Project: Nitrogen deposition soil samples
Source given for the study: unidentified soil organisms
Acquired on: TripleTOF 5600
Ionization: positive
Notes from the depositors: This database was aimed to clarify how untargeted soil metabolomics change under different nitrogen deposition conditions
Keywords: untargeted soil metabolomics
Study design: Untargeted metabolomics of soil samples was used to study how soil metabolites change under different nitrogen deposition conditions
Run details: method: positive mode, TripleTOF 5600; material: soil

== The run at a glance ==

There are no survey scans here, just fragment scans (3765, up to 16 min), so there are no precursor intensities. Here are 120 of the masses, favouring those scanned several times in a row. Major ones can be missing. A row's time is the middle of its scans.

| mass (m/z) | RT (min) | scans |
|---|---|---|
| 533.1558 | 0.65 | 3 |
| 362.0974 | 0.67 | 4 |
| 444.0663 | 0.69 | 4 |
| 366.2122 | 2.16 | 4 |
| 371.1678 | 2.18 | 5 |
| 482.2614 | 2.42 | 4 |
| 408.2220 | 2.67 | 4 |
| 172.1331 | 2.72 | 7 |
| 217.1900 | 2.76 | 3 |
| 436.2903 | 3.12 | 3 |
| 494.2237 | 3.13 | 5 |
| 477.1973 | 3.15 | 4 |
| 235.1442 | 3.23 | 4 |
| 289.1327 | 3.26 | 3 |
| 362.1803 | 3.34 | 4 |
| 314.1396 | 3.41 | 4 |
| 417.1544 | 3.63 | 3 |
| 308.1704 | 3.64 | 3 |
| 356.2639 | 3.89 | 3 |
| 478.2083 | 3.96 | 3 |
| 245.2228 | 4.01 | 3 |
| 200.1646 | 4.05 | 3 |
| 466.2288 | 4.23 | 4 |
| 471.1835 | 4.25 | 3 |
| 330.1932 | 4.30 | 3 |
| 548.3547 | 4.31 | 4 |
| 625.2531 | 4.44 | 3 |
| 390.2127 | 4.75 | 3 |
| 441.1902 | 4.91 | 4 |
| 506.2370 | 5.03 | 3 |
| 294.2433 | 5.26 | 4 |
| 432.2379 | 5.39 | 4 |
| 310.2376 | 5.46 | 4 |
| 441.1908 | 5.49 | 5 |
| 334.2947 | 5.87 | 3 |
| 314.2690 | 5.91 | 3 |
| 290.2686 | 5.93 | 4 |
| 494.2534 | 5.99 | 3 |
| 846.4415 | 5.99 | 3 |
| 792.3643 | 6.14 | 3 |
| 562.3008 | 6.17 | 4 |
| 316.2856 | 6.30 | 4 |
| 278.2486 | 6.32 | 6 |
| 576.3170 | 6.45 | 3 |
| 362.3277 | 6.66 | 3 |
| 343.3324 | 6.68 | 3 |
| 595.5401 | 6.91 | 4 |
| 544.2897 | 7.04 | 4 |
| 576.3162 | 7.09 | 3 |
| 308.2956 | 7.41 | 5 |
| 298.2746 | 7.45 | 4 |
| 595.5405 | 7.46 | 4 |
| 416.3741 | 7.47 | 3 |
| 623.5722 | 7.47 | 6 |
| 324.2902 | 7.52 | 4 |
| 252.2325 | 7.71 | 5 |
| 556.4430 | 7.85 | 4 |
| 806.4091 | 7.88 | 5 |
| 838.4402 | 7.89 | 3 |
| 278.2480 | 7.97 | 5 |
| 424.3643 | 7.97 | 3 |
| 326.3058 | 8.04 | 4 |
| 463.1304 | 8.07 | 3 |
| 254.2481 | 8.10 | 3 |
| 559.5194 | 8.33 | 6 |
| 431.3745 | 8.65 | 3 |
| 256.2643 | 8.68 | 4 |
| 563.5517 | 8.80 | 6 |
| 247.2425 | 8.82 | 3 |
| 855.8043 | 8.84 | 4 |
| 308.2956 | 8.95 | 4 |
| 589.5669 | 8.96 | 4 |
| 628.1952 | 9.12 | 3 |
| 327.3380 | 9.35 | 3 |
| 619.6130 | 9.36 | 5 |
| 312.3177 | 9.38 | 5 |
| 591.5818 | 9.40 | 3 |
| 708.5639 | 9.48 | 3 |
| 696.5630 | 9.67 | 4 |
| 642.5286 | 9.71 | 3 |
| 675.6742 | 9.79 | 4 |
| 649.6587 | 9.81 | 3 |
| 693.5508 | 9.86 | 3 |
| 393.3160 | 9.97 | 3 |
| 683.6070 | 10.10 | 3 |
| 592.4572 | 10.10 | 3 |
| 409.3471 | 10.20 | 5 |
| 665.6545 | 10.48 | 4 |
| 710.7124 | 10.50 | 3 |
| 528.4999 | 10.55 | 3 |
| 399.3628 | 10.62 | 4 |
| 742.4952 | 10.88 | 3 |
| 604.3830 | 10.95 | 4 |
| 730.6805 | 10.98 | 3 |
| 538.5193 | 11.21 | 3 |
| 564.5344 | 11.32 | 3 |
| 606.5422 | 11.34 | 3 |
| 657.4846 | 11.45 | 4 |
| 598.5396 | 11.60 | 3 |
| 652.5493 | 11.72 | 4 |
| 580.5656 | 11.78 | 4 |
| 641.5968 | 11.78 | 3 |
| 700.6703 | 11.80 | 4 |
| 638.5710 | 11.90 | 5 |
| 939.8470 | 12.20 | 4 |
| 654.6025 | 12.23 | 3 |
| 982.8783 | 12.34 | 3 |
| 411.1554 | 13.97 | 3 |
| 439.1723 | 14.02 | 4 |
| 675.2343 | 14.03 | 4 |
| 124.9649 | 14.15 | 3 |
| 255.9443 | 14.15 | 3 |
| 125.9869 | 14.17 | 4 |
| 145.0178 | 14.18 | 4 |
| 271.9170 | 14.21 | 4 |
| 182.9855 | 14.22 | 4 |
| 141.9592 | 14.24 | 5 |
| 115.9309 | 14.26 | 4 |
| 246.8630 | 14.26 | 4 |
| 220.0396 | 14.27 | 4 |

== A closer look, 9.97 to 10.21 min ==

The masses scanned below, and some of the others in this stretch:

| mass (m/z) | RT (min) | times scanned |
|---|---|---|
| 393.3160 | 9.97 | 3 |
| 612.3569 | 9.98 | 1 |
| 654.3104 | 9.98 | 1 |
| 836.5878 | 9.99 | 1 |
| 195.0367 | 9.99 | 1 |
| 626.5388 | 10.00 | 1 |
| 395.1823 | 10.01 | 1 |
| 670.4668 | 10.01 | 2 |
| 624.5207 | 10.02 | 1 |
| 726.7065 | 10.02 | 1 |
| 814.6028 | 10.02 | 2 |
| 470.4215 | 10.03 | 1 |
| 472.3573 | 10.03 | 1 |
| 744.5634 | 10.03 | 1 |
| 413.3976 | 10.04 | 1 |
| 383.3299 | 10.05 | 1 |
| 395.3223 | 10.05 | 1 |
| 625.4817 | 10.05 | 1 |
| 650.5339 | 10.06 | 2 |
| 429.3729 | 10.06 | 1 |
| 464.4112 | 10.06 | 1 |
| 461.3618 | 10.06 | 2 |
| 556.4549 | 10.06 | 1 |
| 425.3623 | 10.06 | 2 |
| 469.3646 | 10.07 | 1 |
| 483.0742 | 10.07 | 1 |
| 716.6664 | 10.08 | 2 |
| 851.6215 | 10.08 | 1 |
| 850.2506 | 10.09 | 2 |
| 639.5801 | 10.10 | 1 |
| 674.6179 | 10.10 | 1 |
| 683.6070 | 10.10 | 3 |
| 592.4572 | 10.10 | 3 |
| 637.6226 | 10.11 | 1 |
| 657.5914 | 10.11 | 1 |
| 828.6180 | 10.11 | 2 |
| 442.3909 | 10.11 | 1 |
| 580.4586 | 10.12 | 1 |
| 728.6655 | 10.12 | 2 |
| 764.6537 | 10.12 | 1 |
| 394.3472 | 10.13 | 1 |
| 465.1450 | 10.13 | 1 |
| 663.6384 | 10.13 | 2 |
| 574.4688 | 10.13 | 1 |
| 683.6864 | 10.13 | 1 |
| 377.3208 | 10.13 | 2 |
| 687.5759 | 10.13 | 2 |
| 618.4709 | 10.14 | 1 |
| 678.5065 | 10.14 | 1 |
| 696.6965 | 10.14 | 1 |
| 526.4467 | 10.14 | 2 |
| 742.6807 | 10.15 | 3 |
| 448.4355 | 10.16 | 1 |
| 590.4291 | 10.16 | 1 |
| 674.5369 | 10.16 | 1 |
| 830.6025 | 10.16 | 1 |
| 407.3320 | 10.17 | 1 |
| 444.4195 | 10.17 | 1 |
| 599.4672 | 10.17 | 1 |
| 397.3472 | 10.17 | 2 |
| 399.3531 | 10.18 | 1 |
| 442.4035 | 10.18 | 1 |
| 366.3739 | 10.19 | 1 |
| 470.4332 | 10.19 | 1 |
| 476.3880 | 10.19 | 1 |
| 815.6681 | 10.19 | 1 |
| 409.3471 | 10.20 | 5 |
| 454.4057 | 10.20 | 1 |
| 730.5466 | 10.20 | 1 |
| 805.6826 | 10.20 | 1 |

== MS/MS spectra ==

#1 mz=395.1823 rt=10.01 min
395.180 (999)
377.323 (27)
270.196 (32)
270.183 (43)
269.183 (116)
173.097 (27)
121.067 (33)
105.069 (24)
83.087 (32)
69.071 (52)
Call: Composition C22H28NaO5+; not identified further. Another ion of the same compound would help confirm this.

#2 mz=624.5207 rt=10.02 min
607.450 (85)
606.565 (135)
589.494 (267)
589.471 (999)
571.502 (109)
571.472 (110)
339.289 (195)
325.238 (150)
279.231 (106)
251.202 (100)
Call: Ion formula probably C37H70NO6+.

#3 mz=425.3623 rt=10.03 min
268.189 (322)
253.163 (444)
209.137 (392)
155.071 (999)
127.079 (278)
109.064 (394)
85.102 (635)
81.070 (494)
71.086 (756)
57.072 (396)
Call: [M+H]+ of C26H48O4; best candidate, uncertain: DINCH, CC(C)CCCCCCOC(=O)C1CCCCC1C(=O)OCCCCCCC(C)C.
Possible structures for C26H48O4 [M+H]+ (probability):
- 0.58 DINCH, CC(C)CCCCCCOC(=O)C1CCCCC1C(=O)OCCCCCCC(C)C
- 0.15 CCCOC(=O)C1CCCCC1C(=O)OCCCCCCCCCCCCC(C)C
- 0.04 CC(C)CCCCCCOC(=O)C1CCCCC1C(=O)OCCC(C)CC(C)(C)C
- 0.04 CC(C)CCCCCCCOC(=O)C1CCCCC1C(=O)OCCCCCC(C)C
- 0.19 not listed

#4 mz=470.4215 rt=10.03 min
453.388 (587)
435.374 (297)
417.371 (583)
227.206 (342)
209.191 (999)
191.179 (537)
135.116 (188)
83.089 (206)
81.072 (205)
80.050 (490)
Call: Composition C28H56NO4+; not identified further.

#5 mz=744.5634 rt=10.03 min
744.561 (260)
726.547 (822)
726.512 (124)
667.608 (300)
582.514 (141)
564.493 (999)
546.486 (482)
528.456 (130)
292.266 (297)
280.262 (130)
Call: Losses from the precursor: C6H10O5 to 582.514. Likely the lipid HexCer 35:2;O4 (C41H77NO10, [M+H]+).

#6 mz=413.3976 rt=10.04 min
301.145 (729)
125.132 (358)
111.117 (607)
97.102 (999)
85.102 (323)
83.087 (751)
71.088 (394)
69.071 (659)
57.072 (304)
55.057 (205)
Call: Ion C26H53O3+, likely [M+H]+ of C26H52O3; structure open.

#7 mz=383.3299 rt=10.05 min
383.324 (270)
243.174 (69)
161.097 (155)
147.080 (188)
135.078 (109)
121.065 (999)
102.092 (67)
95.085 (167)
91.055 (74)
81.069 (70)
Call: Ion formula probably C27H43O+. The call may need more than this one scan.
Possible structures for C27H42O [M+H]+ (probability):
- 0.08 CC(C)CCCC(C)C1CCC2C3CCC4=CC(=O)C=CC4(C)C3CCC12C
- 0.06 3,5-cholestadien-7-one, CC(C)CCCC(C)C1CCC2C3C(=O)C=C4C=CCCC4(C)C3CCC12C
- 0.86 not listed

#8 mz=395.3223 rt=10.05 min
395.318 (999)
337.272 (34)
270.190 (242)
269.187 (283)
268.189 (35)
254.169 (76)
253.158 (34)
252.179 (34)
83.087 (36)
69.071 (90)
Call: Ion formula probably C28H41O+. What was isolated is the M+2 isotope of that ion.

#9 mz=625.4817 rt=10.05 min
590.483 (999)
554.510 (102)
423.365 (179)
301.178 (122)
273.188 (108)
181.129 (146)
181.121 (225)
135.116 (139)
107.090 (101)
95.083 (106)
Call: Unassigned.

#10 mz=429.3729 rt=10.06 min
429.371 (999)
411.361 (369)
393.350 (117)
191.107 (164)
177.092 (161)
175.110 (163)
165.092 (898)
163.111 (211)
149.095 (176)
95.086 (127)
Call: Losses from the precursor: H2O to 411.361, 2 H2O to 393.350. Ion C29H49O2+, likely [M+H]+ of C29H48O2; structure open.
Possible structures for C29H48O2 [M+H]+ (probability):
- 0.33 CCC(CCC(C)C1CCC2C3C(=O)C=C4CC(O)CCC4(C)C3CCC12C)C(C)C
- 0.17 Stigmastane-3,6-dione, CCC(CCC(C)C1CCC2C3CC(=O)C4CC(=O)CCC4(C)C3CCC12C)C(C)C
- 0.07 Cc1c(C)c2c(c(C)c1O)C=CC(C)(CCCC(C)CCCC(C)CCCC(C)C)O2
- 0.03 CCC(CCC(C)C1CCC2C3C(=O)C(=O)C4CCCCC4(C)C3CCC12C)C(C)C
- 0.40 not listed

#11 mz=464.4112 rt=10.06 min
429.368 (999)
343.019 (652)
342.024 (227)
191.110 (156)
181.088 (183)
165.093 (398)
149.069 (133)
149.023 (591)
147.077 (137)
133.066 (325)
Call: Ion formula probably C29H54NO3+.

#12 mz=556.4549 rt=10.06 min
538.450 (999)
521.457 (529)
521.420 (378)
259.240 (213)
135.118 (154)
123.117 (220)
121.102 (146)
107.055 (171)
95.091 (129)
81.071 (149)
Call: Losses from the precursor: H2O + NH3 to 521.420. Low-mass fragments fit 135.118 C10H15+, 123.117 C9H15+, 121.102 C9H13+, 81.071 C6H9+.

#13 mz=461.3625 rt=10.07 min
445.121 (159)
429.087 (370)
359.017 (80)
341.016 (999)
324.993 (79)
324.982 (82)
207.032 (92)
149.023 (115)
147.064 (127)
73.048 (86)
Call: Likely siloxane background ion.

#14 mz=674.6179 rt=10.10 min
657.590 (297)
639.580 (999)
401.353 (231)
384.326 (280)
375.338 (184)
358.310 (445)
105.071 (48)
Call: Losses from the precursor: NH3 to 657.590, H2O + NH3 to 639.580. Ion formula probably C42H80N3O3+. Another ion of the same compound would help confirm this.

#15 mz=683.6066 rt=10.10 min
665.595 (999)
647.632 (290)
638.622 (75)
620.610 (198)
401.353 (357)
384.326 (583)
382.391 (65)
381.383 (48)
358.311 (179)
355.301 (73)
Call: Losses from the precursor: H2O to 665.595, HCl to 647.632. Candidate ion formulas, none certain: C44H79N2O3+, score 0.31.

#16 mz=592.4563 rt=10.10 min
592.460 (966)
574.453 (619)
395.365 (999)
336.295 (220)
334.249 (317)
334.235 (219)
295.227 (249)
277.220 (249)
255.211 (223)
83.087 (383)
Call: Composition C35H62NO6+; not identified further. Class: Steroids and steroid derivatives.

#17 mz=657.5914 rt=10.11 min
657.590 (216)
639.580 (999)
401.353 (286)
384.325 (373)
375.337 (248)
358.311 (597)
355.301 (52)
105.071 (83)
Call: Losses from the precursor: H2O to 639.580. Ion C42H77N2O3+, likely [M+H]+ of C42H76N2O3; structure open. Class: Fatty Acyls.

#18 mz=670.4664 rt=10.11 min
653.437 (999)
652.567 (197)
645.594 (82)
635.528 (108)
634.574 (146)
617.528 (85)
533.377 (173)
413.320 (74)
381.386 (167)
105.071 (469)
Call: Losses from the precursor: NH3 to 653.437. [M+NH4]+ of C40H60O7; a weak lead is CCCCCCCCCCCCCCCCCC(=O)OCC(O)C1OC(c2ccc(C)cc2)OC2COC(c3ccc(C)cc3)OC21 or something close to it. This scan alone may not settle the call.

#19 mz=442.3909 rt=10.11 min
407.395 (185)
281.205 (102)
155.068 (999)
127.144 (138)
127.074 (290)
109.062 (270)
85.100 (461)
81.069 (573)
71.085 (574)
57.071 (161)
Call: Elutes with scan 3, and the two masses fit one molecule, C26H48O4, as [M+H]+ there and [M+NH4]+ here. The ion is then C26H52NO4+.

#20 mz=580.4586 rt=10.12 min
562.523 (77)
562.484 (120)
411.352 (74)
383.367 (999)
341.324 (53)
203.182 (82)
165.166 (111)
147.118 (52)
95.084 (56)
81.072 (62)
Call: Ion formula probably C34H62NO6+.

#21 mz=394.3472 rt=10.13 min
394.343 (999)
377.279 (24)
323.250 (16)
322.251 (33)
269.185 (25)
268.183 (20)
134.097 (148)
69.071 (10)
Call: [M+H]+ of C28H43N; best candidate, uncertain: DODPA, CC(C)(C)CC(C)(C)c1ccc(Nc2ccc(C(C)(C)CC(C)(C)C)cc2)cc1. Class: Benzene and substituted derivatives.
Possible structures for C28H43N [M+H]+ (probability):
- 0.54 DODPA, CC(C)(C)CC(C)(C)c1ccc(Nc2ccc(C(C)(C)CC(C)(C)C)cc2)cc1
- 0.05 CCC(C)(C)C(C)(C)c1ccc(Nc2ccc(C(C)(C)C(C)(C)CC)cc2)cc1
- 0.03 CCCCCC(C)(C)c1ccc(Nc2ccc(C(C)(C)CCCCC)cc2)cc1
- 0.38 not listed

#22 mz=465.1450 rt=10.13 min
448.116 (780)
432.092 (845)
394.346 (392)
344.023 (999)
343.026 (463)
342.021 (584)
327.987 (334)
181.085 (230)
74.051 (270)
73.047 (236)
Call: Losses from the precursor: NH3 to 448.116. Ion formula probably C23H22ClN6O3+.

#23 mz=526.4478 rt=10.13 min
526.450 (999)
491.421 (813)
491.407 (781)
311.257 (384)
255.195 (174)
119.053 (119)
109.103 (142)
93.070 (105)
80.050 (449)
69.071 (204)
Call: Ion formula probably C31H60NO5+.

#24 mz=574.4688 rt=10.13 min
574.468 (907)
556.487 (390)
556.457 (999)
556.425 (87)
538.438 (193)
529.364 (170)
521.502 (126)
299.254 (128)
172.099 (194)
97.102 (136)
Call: Losses from the precursor: H2O to 556.457. Ion formula probably C32H64NO7+. This scan alone may not settle the call.

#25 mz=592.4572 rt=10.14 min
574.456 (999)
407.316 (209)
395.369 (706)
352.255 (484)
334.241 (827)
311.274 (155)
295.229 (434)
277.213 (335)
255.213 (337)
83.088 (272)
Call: Ion formula probably C35H62NO6+. This scan alone may not settle the call.

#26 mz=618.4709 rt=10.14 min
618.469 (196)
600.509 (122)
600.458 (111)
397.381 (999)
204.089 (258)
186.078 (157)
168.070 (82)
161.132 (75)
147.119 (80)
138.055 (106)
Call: Losses from the precursor: H2O to 600.458. [M+H]+ of C37H63NO6; a weak lead is CCC(CCC(C)C1CCC2C3CC=C4CC(OC5OC(CO)C(O)C(O)C5NC(C)=O)CCC4(C)C3CCC12C)C(C)C or something close to it.
Possible structures for C37H63NO6 [M+H]+ (probability):
- 0.44 CCC(CCC(C)C1CCC2C3CC=C4CC(OC5OC(CO)C(O)C(O)C5NC(C)=O)CCC4(C)C3CCC12C)C(C)C
- 0.56 not listed

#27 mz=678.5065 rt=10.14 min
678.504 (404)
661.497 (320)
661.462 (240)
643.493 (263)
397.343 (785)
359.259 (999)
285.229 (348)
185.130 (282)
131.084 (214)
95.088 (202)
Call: No annotation.

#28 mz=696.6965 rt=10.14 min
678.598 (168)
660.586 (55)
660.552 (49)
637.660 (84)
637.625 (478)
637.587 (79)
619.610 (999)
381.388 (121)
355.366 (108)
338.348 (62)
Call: Likely inorganic or metal-containing ion.

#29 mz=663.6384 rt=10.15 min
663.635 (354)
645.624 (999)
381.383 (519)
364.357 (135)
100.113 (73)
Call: Ion C42H83N2O3+, likely [M+H]+ of C42H82N2O3; structure open. Class: Fatty Acyls.
Possible structures (probability):
- 0.06 CCCCCCC(O)CCCCCCCCCCC(=O)NCCCCCCNC(=O)CCCCCCCCCCC(O)CCCCCC as [M+H-H2O]+
- 0.06 CCCCCCCCC=CCCCCCCCC(=O)NCCCCCCNC(=O)CCCCCCCCCCC(O)CCCCCC as [M+H]+ (in silico)
- 0.88 not listed

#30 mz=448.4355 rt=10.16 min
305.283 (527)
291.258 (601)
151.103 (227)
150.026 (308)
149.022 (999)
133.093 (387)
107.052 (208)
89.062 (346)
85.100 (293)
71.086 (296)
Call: Ion formula probably C26H58NO4+. This scan alone may not settle the call. Much of the strong signal is not assigned to this ion.

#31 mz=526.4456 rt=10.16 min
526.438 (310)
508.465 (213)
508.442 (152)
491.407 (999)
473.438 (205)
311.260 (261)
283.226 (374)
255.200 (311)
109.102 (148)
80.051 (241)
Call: Losses from the precursor: H2O + NH3 to 491.407. Composition C31H60NO5+; not identified further. This scan alone may not settle the call.

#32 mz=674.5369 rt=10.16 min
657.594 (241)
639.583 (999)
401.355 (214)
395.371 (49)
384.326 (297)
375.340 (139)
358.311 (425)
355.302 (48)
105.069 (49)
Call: Ion formula probably C39H73NNaO6+. Another ion of the same compound would help confirm this. Much of the strong signal is not assigned to this ion.

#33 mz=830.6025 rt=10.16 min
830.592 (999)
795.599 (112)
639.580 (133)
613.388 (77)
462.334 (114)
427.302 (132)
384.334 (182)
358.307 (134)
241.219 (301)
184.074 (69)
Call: No confident match or formula.

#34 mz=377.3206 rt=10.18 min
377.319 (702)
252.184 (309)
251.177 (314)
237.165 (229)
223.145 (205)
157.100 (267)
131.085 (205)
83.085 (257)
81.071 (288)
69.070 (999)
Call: Ion formula probably C28H41+.

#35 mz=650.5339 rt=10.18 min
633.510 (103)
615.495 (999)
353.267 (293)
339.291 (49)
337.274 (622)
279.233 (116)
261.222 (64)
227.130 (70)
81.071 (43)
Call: Ion C39H72NO6+, likely [M+NH4]+ of C39H68O6; structure open. Class: Glycerolipids.

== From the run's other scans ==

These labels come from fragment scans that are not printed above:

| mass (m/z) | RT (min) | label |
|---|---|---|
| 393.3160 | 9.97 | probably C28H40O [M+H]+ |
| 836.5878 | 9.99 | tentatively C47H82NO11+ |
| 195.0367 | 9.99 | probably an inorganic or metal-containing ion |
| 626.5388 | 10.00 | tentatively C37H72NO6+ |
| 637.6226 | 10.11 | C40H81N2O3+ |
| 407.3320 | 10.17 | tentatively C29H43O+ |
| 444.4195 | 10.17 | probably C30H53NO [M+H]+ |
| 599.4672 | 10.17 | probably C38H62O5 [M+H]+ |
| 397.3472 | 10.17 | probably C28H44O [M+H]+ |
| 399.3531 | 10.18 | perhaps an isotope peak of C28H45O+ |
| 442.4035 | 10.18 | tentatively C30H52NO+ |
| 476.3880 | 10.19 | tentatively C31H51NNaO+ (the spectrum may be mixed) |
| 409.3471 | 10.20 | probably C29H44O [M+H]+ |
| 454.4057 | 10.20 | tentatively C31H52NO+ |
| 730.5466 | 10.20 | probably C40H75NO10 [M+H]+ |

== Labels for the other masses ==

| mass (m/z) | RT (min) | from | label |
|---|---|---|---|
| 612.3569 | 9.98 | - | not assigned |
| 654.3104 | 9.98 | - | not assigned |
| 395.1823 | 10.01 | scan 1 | probably C22H28NaO5+ |
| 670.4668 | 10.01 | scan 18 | tentatively CCCCCCCCCCCCCCCCCC(=O)OCC(O)C1OC(c2ccc(C)cc2)OC2COC(c3ccc(C)cc3)OC21 or an isomer, C40H60O7 [M+NH4]+, usually a lab contaminant |
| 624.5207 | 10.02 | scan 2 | tentatively C37H70NO6+ |
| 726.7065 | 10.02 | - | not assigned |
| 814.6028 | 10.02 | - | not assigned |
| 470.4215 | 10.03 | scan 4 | C28H56NO4+ |
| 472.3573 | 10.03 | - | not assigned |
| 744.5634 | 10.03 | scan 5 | likely HexCer 35:2;O4, C41H77NO10 [M+H]+ |
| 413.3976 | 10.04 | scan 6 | probably C26H52O3 [M+H]+ |
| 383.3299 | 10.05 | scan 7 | tentatively C27H43O+ |
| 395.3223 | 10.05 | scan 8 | perhaps an isotope peak of C28H41O+ |
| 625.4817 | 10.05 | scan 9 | not assigned |
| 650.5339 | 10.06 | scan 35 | probably C39H68O6 [M+NH4]+ |
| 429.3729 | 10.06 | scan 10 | probably C29H48O2 [M+H]+ |
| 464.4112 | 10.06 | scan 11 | tentatively C29H54NO3+ |
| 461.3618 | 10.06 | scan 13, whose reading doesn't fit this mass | not assigned |
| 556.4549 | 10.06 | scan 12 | not assigned |
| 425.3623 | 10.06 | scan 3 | tentatively DINCH, C26H48O4 [M+H]+, usually a lab contaminant |
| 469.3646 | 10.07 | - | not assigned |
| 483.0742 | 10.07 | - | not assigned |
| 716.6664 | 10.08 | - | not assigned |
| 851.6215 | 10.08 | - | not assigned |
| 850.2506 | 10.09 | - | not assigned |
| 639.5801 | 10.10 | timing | probably [M+H-H2O]+ of the molecule that gives 657.5914 (C42H76N2O3) |
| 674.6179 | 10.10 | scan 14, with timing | probably [M+NH4]+ of the molecule that gives 657.5914 (C42H76N2O3) |
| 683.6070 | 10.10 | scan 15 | not assigned |
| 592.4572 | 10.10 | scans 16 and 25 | C35H62NO6+ |
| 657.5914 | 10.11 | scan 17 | probably C42H76N2O3 [M+H]+ |
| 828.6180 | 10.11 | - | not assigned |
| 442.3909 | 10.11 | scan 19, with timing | probably [M+NH4]+ of the molecule that gives 425.3623 (tentatively DINCH), usually a lab contaminant |
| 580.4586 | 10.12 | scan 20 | tentatively C34H62NO6+ |
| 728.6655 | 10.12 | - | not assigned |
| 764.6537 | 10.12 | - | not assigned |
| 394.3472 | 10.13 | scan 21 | tentatively DODPA, C28H43N [M+H]+, usually a lab contaminant |
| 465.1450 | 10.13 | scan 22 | tentatively C23H22ClN6O3+ |
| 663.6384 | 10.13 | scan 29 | probably C42H82N2O3 [M+H]+ |
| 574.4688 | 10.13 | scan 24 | tentatively C32H64NO7+ |
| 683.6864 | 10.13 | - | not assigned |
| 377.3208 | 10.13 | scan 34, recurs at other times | tentatively C28H41+ (perhaps background, or a peak's tail) |
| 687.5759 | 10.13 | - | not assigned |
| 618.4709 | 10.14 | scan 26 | tentatively CCC(CCC(C)C1CCC2C3CC=C4CC(OC5OC(CO)C(O)C(O)C5NC(C)=O)CCC4(C)C3CCC12C)C(C)C or an isomer, C37H63NO6 [M+H]+ |
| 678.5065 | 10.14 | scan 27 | not assigned |
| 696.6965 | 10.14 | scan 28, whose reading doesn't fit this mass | not assigned |
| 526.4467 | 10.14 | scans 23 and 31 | tentatively C31H60NO5+ |
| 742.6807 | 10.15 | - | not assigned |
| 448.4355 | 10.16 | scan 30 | tentatively C26H58NO4+ (the spectrum may be mixed) |
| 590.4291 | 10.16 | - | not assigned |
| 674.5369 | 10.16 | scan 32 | tentatively C39H73NNaO6+ (the spectrum may be mixed) |
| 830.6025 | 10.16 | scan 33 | not assigned |
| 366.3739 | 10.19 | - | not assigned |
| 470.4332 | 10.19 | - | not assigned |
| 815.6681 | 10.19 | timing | probably [2M+Na]+ of the molecule that gives 397.3472 (C28H44O) |
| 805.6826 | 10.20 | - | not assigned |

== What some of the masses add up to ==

- At 10.06 min, 2 masses probably come from one molecule, tentatively DINCH (C26H48O4), usually a lab contaminant: 425.3623 [M+H]+ and 442.3909 [M+NH4]+.
- At 10.11 min, 3 masses probably come from one molecule, C42H76N2O3: 657.5914 [M+H]+, 674.6179 [M+NH4]+ and 639.5801 [M+H-H2O]+.
- At 10.17 min, 2 masses probably come from one molecule, C28H44O: 397.3472 [M+H]+ and 815.6681 [2M+Na]+.